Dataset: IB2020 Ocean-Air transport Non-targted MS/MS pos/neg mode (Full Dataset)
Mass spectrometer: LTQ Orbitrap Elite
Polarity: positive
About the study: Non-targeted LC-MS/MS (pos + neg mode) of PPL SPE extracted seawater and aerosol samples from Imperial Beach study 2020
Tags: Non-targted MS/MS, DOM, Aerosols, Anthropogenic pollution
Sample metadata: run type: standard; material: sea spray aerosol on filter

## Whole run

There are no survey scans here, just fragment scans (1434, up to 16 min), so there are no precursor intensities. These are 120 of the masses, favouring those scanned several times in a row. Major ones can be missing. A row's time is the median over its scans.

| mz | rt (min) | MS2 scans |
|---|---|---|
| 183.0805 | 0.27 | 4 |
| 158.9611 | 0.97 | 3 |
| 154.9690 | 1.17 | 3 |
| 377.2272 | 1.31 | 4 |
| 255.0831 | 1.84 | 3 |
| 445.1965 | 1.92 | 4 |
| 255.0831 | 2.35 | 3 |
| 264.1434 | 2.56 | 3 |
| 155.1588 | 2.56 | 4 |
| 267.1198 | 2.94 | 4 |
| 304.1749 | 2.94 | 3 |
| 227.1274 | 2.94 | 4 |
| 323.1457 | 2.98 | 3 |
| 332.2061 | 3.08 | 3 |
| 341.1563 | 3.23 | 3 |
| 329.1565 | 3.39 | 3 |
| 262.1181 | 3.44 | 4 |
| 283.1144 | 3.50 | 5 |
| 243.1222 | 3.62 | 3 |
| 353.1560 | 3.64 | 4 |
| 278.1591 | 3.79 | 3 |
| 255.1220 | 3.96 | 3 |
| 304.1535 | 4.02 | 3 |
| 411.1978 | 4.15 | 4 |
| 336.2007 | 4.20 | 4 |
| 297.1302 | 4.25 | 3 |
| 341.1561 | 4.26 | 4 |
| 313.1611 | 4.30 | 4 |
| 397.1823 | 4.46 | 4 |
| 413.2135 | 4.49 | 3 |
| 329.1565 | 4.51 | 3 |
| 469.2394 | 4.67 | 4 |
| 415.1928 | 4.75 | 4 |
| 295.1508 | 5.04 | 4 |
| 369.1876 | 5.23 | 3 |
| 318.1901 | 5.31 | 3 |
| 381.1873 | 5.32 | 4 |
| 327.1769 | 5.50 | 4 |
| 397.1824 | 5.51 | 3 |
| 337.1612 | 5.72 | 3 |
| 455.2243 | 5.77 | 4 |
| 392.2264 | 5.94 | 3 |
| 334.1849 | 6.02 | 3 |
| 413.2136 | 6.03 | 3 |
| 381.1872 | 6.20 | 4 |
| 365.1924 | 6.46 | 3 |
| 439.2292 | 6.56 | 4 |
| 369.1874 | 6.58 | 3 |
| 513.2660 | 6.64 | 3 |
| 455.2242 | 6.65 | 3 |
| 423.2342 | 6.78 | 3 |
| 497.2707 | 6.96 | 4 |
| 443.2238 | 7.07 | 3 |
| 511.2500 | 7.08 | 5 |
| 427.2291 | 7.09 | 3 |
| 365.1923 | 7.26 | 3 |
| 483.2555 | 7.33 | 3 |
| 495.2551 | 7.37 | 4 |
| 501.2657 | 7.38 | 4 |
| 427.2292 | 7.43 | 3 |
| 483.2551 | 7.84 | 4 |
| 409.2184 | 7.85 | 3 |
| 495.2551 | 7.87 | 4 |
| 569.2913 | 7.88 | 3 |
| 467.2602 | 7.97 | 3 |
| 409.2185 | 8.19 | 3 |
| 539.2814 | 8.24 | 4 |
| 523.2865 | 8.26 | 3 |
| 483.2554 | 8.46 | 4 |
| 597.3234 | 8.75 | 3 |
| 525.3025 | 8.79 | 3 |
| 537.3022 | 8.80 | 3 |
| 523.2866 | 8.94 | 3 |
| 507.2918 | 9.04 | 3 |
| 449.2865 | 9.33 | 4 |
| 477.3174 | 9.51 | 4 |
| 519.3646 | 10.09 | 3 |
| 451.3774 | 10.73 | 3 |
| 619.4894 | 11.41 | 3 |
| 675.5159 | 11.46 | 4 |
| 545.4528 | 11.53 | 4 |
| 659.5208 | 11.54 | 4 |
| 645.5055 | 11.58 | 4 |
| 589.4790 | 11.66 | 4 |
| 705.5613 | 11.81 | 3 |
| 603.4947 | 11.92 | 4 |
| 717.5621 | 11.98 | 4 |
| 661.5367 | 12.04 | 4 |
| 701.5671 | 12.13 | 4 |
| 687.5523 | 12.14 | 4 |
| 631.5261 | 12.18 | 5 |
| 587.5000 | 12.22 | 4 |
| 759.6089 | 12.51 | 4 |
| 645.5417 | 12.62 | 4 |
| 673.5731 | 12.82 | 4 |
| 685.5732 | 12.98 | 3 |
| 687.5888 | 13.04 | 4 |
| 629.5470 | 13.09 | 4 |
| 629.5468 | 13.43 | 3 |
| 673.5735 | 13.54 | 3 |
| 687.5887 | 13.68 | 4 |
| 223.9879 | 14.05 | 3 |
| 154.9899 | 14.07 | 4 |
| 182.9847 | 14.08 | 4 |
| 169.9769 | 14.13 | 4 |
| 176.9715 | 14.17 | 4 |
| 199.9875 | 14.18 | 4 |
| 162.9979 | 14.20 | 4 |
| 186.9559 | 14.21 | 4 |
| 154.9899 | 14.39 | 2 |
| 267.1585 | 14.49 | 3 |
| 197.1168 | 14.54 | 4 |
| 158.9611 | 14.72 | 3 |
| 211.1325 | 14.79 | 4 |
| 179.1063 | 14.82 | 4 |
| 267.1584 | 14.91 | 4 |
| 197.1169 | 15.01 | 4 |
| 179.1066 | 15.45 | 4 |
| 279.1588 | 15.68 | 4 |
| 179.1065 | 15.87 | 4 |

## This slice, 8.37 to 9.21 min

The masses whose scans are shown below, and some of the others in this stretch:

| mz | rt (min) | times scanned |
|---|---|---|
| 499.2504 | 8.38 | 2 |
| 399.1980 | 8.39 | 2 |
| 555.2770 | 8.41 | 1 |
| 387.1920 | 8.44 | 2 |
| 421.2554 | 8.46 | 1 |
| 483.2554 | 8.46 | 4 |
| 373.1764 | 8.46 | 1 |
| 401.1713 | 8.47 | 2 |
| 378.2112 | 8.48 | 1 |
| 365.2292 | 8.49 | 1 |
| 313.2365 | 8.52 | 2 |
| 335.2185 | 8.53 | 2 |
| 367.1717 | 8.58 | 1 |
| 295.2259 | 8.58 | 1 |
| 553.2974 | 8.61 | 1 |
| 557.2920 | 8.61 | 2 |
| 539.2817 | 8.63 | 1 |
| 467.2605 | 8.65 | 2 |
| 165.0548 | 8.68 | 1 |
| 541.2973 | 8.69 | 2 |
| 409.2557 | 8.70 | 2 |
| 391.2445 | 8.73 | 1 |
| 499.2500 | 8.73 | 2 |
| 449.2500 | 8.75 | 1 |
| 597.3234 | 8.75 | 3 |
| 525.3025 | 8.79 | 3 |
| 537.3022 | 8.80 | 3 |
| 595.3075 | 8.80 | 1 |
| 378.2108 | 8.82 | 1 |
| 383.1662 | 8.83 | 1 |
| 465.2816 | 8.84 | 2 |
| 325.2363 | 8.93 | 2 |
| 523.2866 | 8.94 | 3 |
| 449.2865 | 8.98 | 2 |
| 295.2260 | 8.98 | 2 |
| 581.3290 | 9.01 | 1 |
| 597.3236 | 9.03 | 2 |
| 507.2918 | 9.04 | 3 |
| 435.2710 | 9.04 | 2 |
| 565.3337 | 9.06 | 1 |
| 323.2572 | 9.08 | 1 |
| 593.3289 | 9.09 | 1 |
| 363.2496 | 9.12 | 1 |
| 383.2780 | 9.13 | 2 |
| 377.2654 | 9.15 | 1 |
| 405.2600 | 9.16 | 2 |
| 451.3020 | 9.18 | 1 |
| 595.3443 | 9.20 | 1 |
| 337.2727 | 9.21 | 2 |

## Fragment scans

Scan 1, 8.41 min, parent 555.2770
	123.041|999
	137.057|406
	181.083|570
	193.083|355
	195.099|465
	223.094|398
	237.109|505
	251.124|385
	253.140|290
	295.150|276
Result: Formula candidates: C26H44NaO11+ 0.13.

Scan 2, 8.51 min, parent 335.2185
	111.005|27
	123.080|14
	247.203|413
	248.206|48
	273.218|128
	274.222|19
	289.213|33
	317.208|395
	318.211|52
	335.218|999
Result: C18H32NaO4+; most likely C18H32O4 as [M+Na]+. No structure assigned. Estimated probability 0.98.
Peaks: 111.005 C3H4NaO3+; 247.203 C15H28NaO+ (C3H4O3 lost); 273.218 C17H30NaO+ (CH2O3 lost); 289.213 C17H30NaO2+ (CH2O2 lost); 317.208 C18H30NaO3+ (H2O lost); 335.218 C18H32NaO4+ (precursor)

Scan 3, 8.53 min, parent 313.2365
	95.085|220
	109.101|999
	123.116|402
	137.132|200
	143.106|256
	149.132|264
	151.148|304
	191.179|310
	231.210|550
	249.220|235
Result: Comes out with scan 2, and together they fit one molecule, C18H32O4, as [M+Na]+ there and [M+H]+ here. The ion is then C18H33O4+.
Peaks: 95.085 C7H11+; 109.101 C8H13+; 123.116 C9H15+ (C9H18O4 lost); 137.132 C10H17+ (C8H16O4 lost); 143.106 C8H15O2+ (C10H18O2 lost); 149.132 C11H17+ (C7H16O4 lost); 151.148 C11H19+ (C7H14O4 lost); 191.179 C14H23+ (C4H10O4 lost); 231.210 C17H27+; 249.220 C17H29O+ (CH2O2 + H2O lost)

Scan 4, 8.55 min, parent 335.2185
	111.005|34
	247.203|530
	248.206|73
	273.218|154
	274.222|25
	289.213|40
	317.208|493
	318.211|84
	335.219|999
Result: C18H32NaO4+; most likely C18H32O4 as [M+Na]+. No structure assigned. Estimated probability 0.98.
Peaks: 111.005 C3H4NaO3+; 247.203 C15H28NaO+ (C3H4O3 lost); 273.218 C17H30NaO+ (CH2O3 lost); 289.213 C17H30NaO2+ (CH2O2 lost); 317.208 C18H30NaO3+ (H2O lost); 335.219 C18H32NaO4+ (precursor)

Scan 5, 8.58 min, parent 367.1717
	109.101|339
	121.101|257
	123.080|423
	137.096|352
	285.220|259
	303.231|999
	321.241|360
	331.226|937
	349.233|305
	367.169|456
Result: Ion formula probably C17H28NaO7+. Estimated probability 0.56.
Peaks: 109.101 C8H13+; 121.101 C9H13+; 137.096 C9H13O+; 367.169 C17H28NaO7+ (precursor)

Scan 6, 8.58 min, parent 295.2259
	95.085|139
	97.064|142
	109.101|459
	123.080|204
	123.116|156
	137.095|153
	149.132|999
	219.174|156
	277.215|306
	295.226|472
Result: The ion is C18H31O3+. Estimated probability 1.00.
Peaks: 95.085 C7H11+; 97.064 C6H9O+ (C12H22O2 lost); 109.101 C8H13+ (C10H18O3 lost); 123.116 C9H15+ (C9H16O3 lost); 137.095 C9H13O+ (C9H18O2 lost); 149.132 C11H17+ (C7H14O3 lost); 219.174 C15H23O+ (C3H8O2 lost); 277.215 C18H29O2+ (H2O lost); 295.226 C18H31O3+ (precursor)

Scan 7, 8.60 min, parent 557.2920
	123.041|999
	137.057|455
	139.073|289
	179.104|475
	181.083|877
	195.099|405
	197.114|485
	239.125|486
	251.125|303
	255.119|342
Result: Formula candidates: C26H46NaO11+ 0.14.

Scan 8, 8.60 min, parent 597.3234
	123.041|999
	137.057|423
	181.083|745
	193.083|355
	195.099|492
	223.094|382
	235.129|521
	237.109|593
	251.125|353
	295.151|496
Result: Formula candidates: C29H50NaO11+ 0.13.

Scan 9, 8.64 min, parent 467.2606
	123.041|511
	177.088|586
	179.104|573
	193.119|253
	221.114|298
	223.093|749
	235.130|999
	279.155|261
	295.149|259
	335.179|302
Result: No annotation.

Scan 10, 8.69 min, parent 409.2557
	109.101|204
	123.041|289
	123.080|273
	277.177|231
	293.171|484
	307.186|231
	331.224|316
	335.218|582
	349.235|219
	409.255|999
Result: C21H38NaO6+; most likely C21H38O6 as [M+Na]+. No structure assigned. Estimated probability 0.78.
Peaks: 109.101 C8H13+; 277.177 C15H26NaO3+ (C6H12O3 lost); 293.171 C15H26NaO4+ (C6H12O2 lost); 307.186 C16H28NaO4+ (C5H10O2 lost); 335.218 C18H32NaO4+ (C3H6O2 lost); 349.235 C19H34NaO4+ (C2H4O2 lost); 409.255 C21H38NaO6+ (precursor)
Chance of each structure for C21H38O6 [M+Na]+: 0.14 6-deoxyerythronolide B, CCC1OC(=O)C(C)C(O)C(C)C(O)C(C)CC(C)C(=O)C(C)C(O)C1C; 0.86 something else

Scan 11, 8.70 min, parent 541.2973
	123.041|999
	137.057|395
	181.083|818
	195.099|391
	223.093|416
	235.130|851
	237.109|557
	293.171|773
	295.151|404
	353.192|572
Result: C26H46NaO10+; most likely C26H46O10 as [M+Na]+. No structure assigned. Estimated probability 0.78.
Peaks: 137.057 C6H10NaO2+; 181.083 C8H14NaO3+; 195.099 C9H16NaO3+; 223.093 C10H16NaO4+; 235.130 C12H20NaO3+; 237.109 C11H18NaO4+; 293.171 C15H26NaO4+

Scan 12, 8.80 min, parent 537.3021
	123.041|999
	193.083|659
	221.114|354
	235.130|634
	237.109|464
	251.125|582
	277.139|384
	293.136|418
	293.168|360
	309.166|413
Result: Ion formula probably C27H46NaO9+. A better scan would help confirm this. Estimated probability 0.60.
Peaks: 193.083 C9H14NaO3+; 221.114 C11H18NaO3+; 235.130 C12H20NaO3+; 237.109 C11H18NaO4+; 251.125 C12H20NaO4+; 277.139 C14H22NaO4+; 309.166 C15H26NaO5+

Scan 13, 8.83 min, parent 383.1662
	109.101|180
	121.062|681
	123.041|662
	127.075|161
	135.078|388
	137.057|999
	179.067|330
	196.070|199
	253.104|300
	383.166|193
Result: C17H28NaO8+; most likely C17H28O8 as [M+Na]+. No structure assigned. Estimated probability 0.84.
Peaks: 109.101 C8H13+; 121.062 C6H10NaO+; 127.075 C7H11O2+; 135.078 C7H12NaO+; 137.057 C6H10NaO2+; 179.067 C8H12NaO3+; 253.104 C11H18NaO5+ (C6H10O3 lost); 383.166 C17H28NaO8+ (precursor)

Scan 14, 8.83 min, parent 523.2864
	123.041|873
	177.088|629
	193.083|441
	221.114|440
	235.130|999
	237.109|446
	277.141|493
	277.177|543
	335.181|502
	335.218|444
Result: C26H44NaO9+; most likely C26H44O9 as [M+Na]+. No structure assigned. Estimated probability 0.82.
Peaks: 177.088 C9H14NaO2+; 193.083 C9H14NaO3+; 221.114 C11H18NaO3+; 235.130 C12H20NaO3+; 237.109 C11H18NaO4+; 277.141 C14H22NaO4+; 277.177 C15H26NaO3+; 335.181 C17H28NaO5+ (C9H16O4 lost); 335.218 C18H32NaO4+ (C8H12O5 lost)

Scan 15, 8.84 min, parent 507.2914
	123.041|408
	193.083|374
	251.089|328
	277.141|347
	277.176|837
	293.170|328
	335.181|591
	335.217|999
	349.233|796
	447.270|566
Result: Losses from the precursor: C2H4O2 to 447.270. Formula candidates: C26H44NaO8+ 0.15.

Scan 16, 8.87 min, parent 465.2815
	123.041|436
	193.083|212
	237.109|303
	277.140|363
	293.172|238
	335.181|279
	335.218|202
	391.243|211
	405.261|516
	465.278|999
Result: C24H42NaO7+; most likely C24H42O7 as [M+Na]+. No structure assigned. Estimated probability 0.78.
Peaks: 193.083 C9H14NaO3+; 237.109 C11H18NaO4+; 277.140 C14H22NaO4+ (C10H20O3 lost); 293.172 C15H26NaO4+ (C9H16O3 lost); 335.181 C17H28NaO5+ (C7H14O2 lost); 391.243 C21H36NaO5+ (C3H6O2 lost); 405.261 C22H38NaO5+ (C2H4O2 lost); 465.278 C24H42NaO7+ (precursor)

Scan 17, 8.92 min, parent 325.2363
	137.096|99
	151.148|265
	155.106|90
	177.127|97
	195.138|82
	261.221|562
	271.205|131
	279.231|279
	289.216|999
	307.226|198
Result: C19H33O4+; most likely C19H32O4 as [M+H]+. No structure assigned. Estimated probability 0.92.
Peaks: 137.096 C9H13O+ (C10H20O3 lost); 151.148 C11H19+ (C8H14O4 lost); 155.106 C9H15O2+ (C10H18O2 lost); 177.127 C12H17O+ (C7H16O3 lost); 195.138 C12H19O2+ (C7H14O2 lost); 261.221 C18H29O+ (CH2O2 + H2O lost); 271.205 C19H27O+ (3 H2O lost); 279.231 C18H31O2+ (CH2O2 lost); 289.216 C19H29O2+ (2 H2O lost); 307.226 C19H31O3+ (H2O lost)

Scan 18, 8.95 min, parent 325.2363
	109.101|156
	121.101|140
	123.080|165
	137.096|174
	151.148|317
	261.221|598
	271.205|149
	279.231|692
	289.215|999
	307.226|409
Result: C19H33O4+; most likely C19H32O4 as [M+H]+. No structure assigned. Estimated probability 0.91.
Peaks: 109.101 C8H13+; 121.101 C9H13+; 137.096 C9H13O+ (C10H20O3 lost); 151.148 C11H19+ (C8H14O4 lost); 261.221 C18H29O+ (CH2O2 + H2O lost); 271.205 C19H27O+ (3 H2O lost); 279.231 C18H31O2+ (CH2O2 lost); 289.215 C19H29O2+ (2 H2O lost); 307.226 C19H31O3+ (H2O lost)

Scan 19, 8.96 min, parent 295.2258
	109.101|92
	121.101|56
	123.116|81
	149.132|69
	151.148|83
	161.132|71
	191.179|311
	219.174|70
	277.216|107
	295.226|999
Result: The ion is C18H31O3+. Estimated probability 1.00.
Peaks: 109.101 C8H13+ (C10H18O3 lost); 121.101 C9H13+ (C9H18O3 lost); 123.116 C9H15+ (C9H16O3 lost); 149.132 C11H17+ (C7H14O3 lost); 151.148 C11H19+ (C7H12O3 lost); 161.132 C12H17+ (C6H14O3 lost); 191.179 C14H23+ (C4H8O3 lost); 219.174 C15H23O+ (C3H8O2 lost); 277.216 C18H29O2+ (H2O lost); 295.226 C18H31O3+ (precursor)

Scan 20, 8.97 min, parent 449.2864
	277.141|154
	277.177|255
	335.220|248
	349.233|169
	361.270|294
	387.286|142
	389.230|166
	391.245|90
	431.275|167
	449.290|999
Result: C24H42NaO6+; most likely C24H42O6 as [M+Na]+. No structure assigned. Estimated probability 0.82.
Peaks: 277.141 C14H22NaO4+ (C10H20O2 lost); 277.177 C15H26NaO3+ (C9H16O3 lost); 349.233 C19H34NaO4+ (C5H8O2 lost); 387.286 C23H40NaO3+ (CH2O3 lost); 389.230 C21H34NaO5+ (C3H8O lost); 431.275 C24H40NaO5+ (H2O lost); 449.290 C24H42NaO6+ (precursor)

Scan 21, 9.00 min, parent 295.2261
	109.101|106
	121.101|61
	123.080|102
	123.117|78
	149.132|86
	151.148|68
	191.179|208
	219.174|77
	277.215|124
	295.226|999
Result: The ion is C18H31O3+. Estimated probability 0.99.
Peaks: 109.101 C8H13+ (C10H18O3 lost); 121.101 C9H13+ (C9H18O3 lost); 123.117 C9H15+ (C9H16O3 lost); 149.132 C11H17+ (C7H14O3 lost); 151.148 C11H19+ (C7H12O3 lost); 191.179 C14H23+ (C4H8O3 lost); 219.174 C15H23O+ (C3H8O2 lost); 277.215 C18H29O2+ (H2O lost); 295.226 C18H31O3+ (precursor)

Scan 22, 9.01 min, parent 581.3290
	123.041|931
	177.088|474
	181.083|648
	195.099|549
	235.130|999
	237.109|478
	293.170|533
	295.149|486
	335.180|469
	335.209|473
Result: Ion formula probably C29H50NaO10+. A better scan would help confirm this. Estimated probability 0.62.
Peaks: 177.088 C9H14NaO2+; 181.083 C8H14NaO3+; 195.099 C9H16NaO3+; 235.130 C12H20NaO3+; 237.109 C11H18NaO4+; 293.170 C15H26NaO4+; 335.180 C17H28NaO5+

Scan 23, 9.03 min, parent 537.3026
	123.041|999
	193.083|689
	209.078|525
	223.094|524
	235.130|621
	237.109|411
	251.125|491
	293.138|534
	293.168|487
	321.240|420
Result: Formula candidates: C27H46NaO9+ 0.10.

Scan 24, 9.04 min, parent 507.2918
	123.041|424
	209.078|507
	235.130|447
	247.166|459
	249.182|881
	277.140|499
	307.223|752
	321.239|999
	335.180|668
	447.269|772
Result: Losses from the precursor: C2H4O2 to 447.269. Formula candidates: C26H44NaO8+ 0.15.

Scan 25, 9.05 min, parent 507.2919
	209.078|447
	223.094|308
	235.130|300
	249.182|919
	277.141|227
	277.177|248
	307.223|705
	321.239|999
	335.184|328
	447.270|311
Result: Ion formula probably C26H44NaO8+. A better scan would help confirm this. Estimated probability 0.84.
Peaks: 209.078 C9H14NaO4+; 223.094 C10H16NaO4+; 235.130 C12H20NaO3+; 249.182 C14H26NaO2+; 277.177 C15H26NaO3+; 307.223 C17H32NaO3+; 321.239 C18H34NaO3+ (C8H10O5 lost); 447.270 C24H40NaO6+ (C2H4O2 lost)

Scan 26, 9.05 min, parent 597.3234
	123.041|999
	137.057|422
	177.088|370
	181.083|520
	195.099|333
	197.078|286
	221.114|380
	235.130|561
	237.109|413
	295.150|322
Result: Formula candidates: C29H50NaO11+ 0.13.

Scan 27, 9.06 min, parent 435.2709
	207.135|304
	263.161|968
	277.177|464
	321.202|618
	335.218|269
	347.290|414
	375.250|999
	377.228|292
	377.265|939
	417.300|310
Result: Losses from the precursor: C2H4O2 to 375.250. Formula candidates: C23H40NaO6+ 0.11.

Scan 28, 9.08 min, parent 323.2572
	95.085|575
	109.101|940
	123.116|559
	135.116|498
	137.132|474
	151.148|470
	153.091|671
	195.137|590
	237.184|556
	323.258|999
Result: The ion is C20H35O3+. Estimated probability 1.00.
Peaks: 95.085 C7H11+; 109.101 C8H13+; 123.116 C9H15+; 135.116 C10H15+ (C10H20O3 lost); 137.132 C10H17+ (C10H18O3 lost); 151.148 C11H19+ (C9H16O3 lost); 153.091 C9H13O2+ (C11H22O lost); 195.137 C12H19O2+ (C8H16O lost); 237.184 C15H25O2+ (C5H10O lost); 323.258 C20H35O3+ (precursor)

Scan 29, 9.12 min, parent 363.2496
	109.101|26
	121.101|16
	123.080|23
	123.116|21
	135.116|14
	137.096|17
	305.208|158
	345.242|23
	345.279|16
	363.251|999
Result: C20H36NaO4+; most likely C20H36O4 as [M+Na]+. No structure assigned. Estimated probability 0.88.
Peaks: 109.101 C8H13+; 121.101 C9H13+; 123.116 C9H15+; 135.116 C10H15+; 137.096 C9H13O+; 305.208 C17H30NaO3+ (C3H6O lost); 345.242 C20H34NaO3+ (H2O lost); 363.251 C20H36NaO4+ (precursor)

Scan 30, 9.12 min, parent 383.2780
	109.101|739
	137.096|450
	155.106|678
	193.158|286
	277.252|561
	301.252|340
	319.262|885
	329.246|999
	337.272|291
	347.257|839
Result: C22H39O5+; most likely C22H38O5 as [M+H]+. No structure assigned. Estimated probability 0.85.
Peaks: 109.101 C8H13+; 137.096 C9H13O+; 155.106 C9H15O2+; 193.158 C13H21O+ (C9H18O4 lost); 277.252 C19H33O+ (C3H6O4 lost); 301.252 C21H33O+; 319.262 C21H35O2+ (CH2O2 + H2O lost); 329.246 C22H33O2+ (3 H2O lost); 337.272 C21H37O3+ (CH2O2 lost); 347.257 C22H35O3+ (2 H2O lost)

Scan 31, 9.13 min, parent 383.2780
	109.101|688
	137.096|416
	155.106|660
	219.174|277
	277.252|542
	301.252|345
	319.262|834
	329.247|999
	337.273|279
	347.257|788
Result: C22H39O5+; most likely C22H38O5 as [M+H]+. No structure assigned. Estimated probability 0.85.
Peaks: 109.101 C8H13+; 137.096 C9H13O+; 155.106 C9H15O2+; 219.174 C15H23O+ (C7H16O4 lost); 277.252 C19H33O+ (C3H6O4 lost); 301.252 C21H33O+; 319.262 C21H35O2+ (CH2O2 + H2O lost); 329.247 C22H33O2+ (3 H2O lost); 337.273 C21H37O3+ (CH2O2 lost); 347.257 C22H35O3+ (2 H2O lost)

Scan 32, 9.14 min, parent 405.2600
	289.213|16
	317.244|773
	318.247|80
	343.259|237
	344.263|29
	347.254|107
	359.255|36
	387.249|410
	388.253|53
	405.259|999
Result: Comes out with scan 30, and the two masses fit one molecule, C22H38O5, as [M+H]+ there and [M+Na]+ here. The ion is then C22H38NaO5+.
Peaks: 317.244 C19H34NaO2+ (C3H4O3 lost); 343.259 C21H36NaO2+ (CH2O3 lost); 347.254 C20H36NaO3+ (C2H2O2 lost); 359.255 C21H36NaO3+ (CH2O2 lost); 387.249 C22H36NaO4+ (H2O lost); 405.259 C22H38NaO5+ (precursor)

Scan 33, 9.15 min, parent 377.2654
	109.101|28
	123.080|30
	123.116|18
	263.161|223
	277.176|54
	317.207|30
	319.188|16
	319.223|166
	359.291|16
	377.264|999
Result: C21H38NaO4+; most likely C21H38O4 as [M+Na]+. No structure assigned. Estimated probability 0.79.
Peaks: 109.101 C8H13+; 123.116 C9H15+; 263.161 C14H24NaO3+ (C7H14O lost); 277.176 C15H26NaO3+ (C6H12O lost); 317.207 C18H30NaO3+ (C3H8O lost); 319.188 C17H28NaO4+ (C4H10 lost); 319.223 C18H32NaO3+ (C3H6O lost); 377.264 C21H38NaO4+ (precursor)

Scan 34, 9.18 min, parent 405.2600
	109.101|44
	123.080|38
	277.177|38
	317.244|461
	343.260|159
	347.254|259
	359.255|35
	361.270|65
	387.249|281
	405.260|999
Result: Elutes with scan 30, and together they fit one molecule, C22H38O5, as [M+H]+ there and [M+Na]+ here. So this ion is probably C22H38NaO5+.
Peaks: 109.101 C8H13+; 277.177 C15H26NaO3+ (C7H12O2 lost); 317.244 C19H34NaO2+ (C3H4O3 lost); 343.260 C21H36NaO2+ (CH2O3 lost); 347.254 C20H36NaO3+ (C2H2O2 lost); 359.255 C21H36NaO3+ (CH2O2 lost); 361.270 C21H38NaO3+ (CO2 lost); 387.249 C22H36NaO4+ (H2O lost); 405.260 C22H38NaO5+ (precursor)

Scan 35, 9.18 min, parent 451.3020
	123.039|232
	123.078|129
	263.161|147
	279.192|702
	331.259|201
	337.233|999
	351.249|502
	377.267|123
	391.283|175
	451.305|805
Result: Ion formula probably C24H44NaO6+. Estimated probability 0.65.
Peaks: 263.161 C14H24NaO3+ (C10H20O3 lost); 279.192 C15H28NaO3+ (C9H16O3 lost); 331.259 C20H36NaO2+ (C4H8O4 lost); 337.233 C18H34NaO4+ (C6H10O2 lost); 351.249 C19H36NaO4+ (C5H8O2 lost); 451.305 C24H44NaO6+ (precursor)

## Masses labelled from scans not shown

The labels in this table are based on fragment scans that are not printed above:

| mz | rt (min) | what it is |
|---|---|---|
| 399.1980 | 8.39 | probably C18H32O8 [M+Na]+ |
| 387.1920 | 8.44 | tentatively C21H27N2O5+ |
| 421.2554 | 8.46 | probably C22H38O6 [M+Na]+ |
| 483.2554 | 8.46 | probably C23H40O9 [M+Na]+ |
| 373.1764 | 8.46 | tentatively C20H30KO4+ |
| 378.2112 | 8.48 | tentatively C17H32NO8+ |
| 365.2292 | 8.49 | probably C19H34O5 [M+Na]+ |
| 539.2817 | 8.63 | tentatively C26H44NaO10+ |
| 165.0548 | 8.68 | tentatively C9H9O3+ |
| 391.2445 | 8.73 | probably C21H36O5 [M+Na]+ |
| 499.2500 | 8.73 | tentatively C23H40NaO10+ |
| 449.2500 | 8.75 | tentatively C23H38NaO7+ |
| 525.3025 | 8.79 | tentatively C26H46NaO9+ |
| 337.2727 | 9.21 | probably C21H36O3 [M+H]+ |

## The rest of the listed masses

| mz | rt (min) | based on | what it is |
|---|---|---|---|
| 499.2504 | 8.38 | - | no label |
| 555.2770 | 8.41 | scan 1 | no label |
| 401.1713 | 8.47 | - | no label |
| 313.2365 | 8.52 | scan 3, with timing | probably [M+H]+ of the molecule that gives 335.2185 (C18H32O4) |
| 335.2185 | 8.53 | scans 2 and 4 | probably C18H32O4 [M+Na]+ |
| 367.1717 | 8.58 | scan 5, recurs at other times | tentatively C17H28NaO7+ (perhaps background, or a peak's tail) |
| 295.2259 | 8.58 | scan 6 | C18H31O3+ |
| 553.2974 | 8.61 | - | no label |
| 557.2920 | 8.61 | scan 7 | no label |
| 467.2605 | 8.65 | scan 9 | no label |
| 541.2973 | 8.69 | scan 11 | probably C26H46O10 [M+Na]+ |
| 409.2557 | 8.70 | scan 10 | probably C21H38O6 [M+Na]+ |
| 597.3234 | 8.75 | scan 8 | no label |
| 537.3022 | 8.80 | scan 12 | tentatively C27H46NaO9+ |
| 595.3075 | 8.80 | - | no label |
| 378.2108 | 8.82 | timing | probably [M+NH4]+ of the molecule that gives 383.1662 (C17H28O8) |
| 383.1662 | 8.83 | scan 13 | probably C17H28O8 [M+Na]+ |
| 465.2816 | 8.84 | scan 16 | probably C24H42O7 [M+Na]+ |
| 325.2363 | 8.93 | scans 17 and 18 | probably C19H32O4 [M+H]+ |
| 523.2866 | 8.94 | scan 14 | probably C26H44O9 [M+Na]+ |
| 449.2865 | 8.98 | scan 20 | probably C24H42O6 [M+Na]+ |
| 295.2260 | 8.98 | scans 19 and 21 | C18H31O3+ |
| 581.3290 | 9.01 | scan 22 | tentatively C29H50NaO10+ |
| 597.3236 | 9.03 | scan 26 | no label |
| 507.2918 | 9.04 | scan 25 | tentatively C26H44NaO8+ |
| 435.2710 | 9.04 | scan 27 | no label |
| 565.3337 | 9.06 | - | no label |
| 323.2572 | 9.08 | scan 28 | C20H35O3+ |
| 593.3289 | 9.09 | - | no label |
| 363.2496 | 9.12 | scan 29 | probably C20H36O4 [M+Na]+ |
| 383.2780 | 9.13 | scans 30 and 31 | probably C22H38O5 [M+H]+ |
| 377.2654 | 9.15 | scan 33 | probably C21H38O4 [M+Na]+ |
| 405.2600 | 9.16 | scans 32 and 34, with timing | probably [M+Na]+ of the molecule that gives 383.2780 (C22H38O5) |
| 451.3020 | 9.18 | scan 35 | tentatively C24H44NaO6+ |
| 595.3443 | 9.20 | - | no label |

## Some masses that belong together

- At 8.53 min, 2 masses probably come from one molecule, C18H32O4: 335.2185 [M+Na]+ and 313.2365 [M+H]+.
- At 8.83 min, 2 masses probably come from one molecule, C17H28O8: 383.1662 [M+Na]+ and 378.2108 [M+NH4]+.
- At 9.13 min, 2 masses probably come from one molecule, C22H38O5: 383.2780 [M+H]+ and 405.2600 [M+Na]+.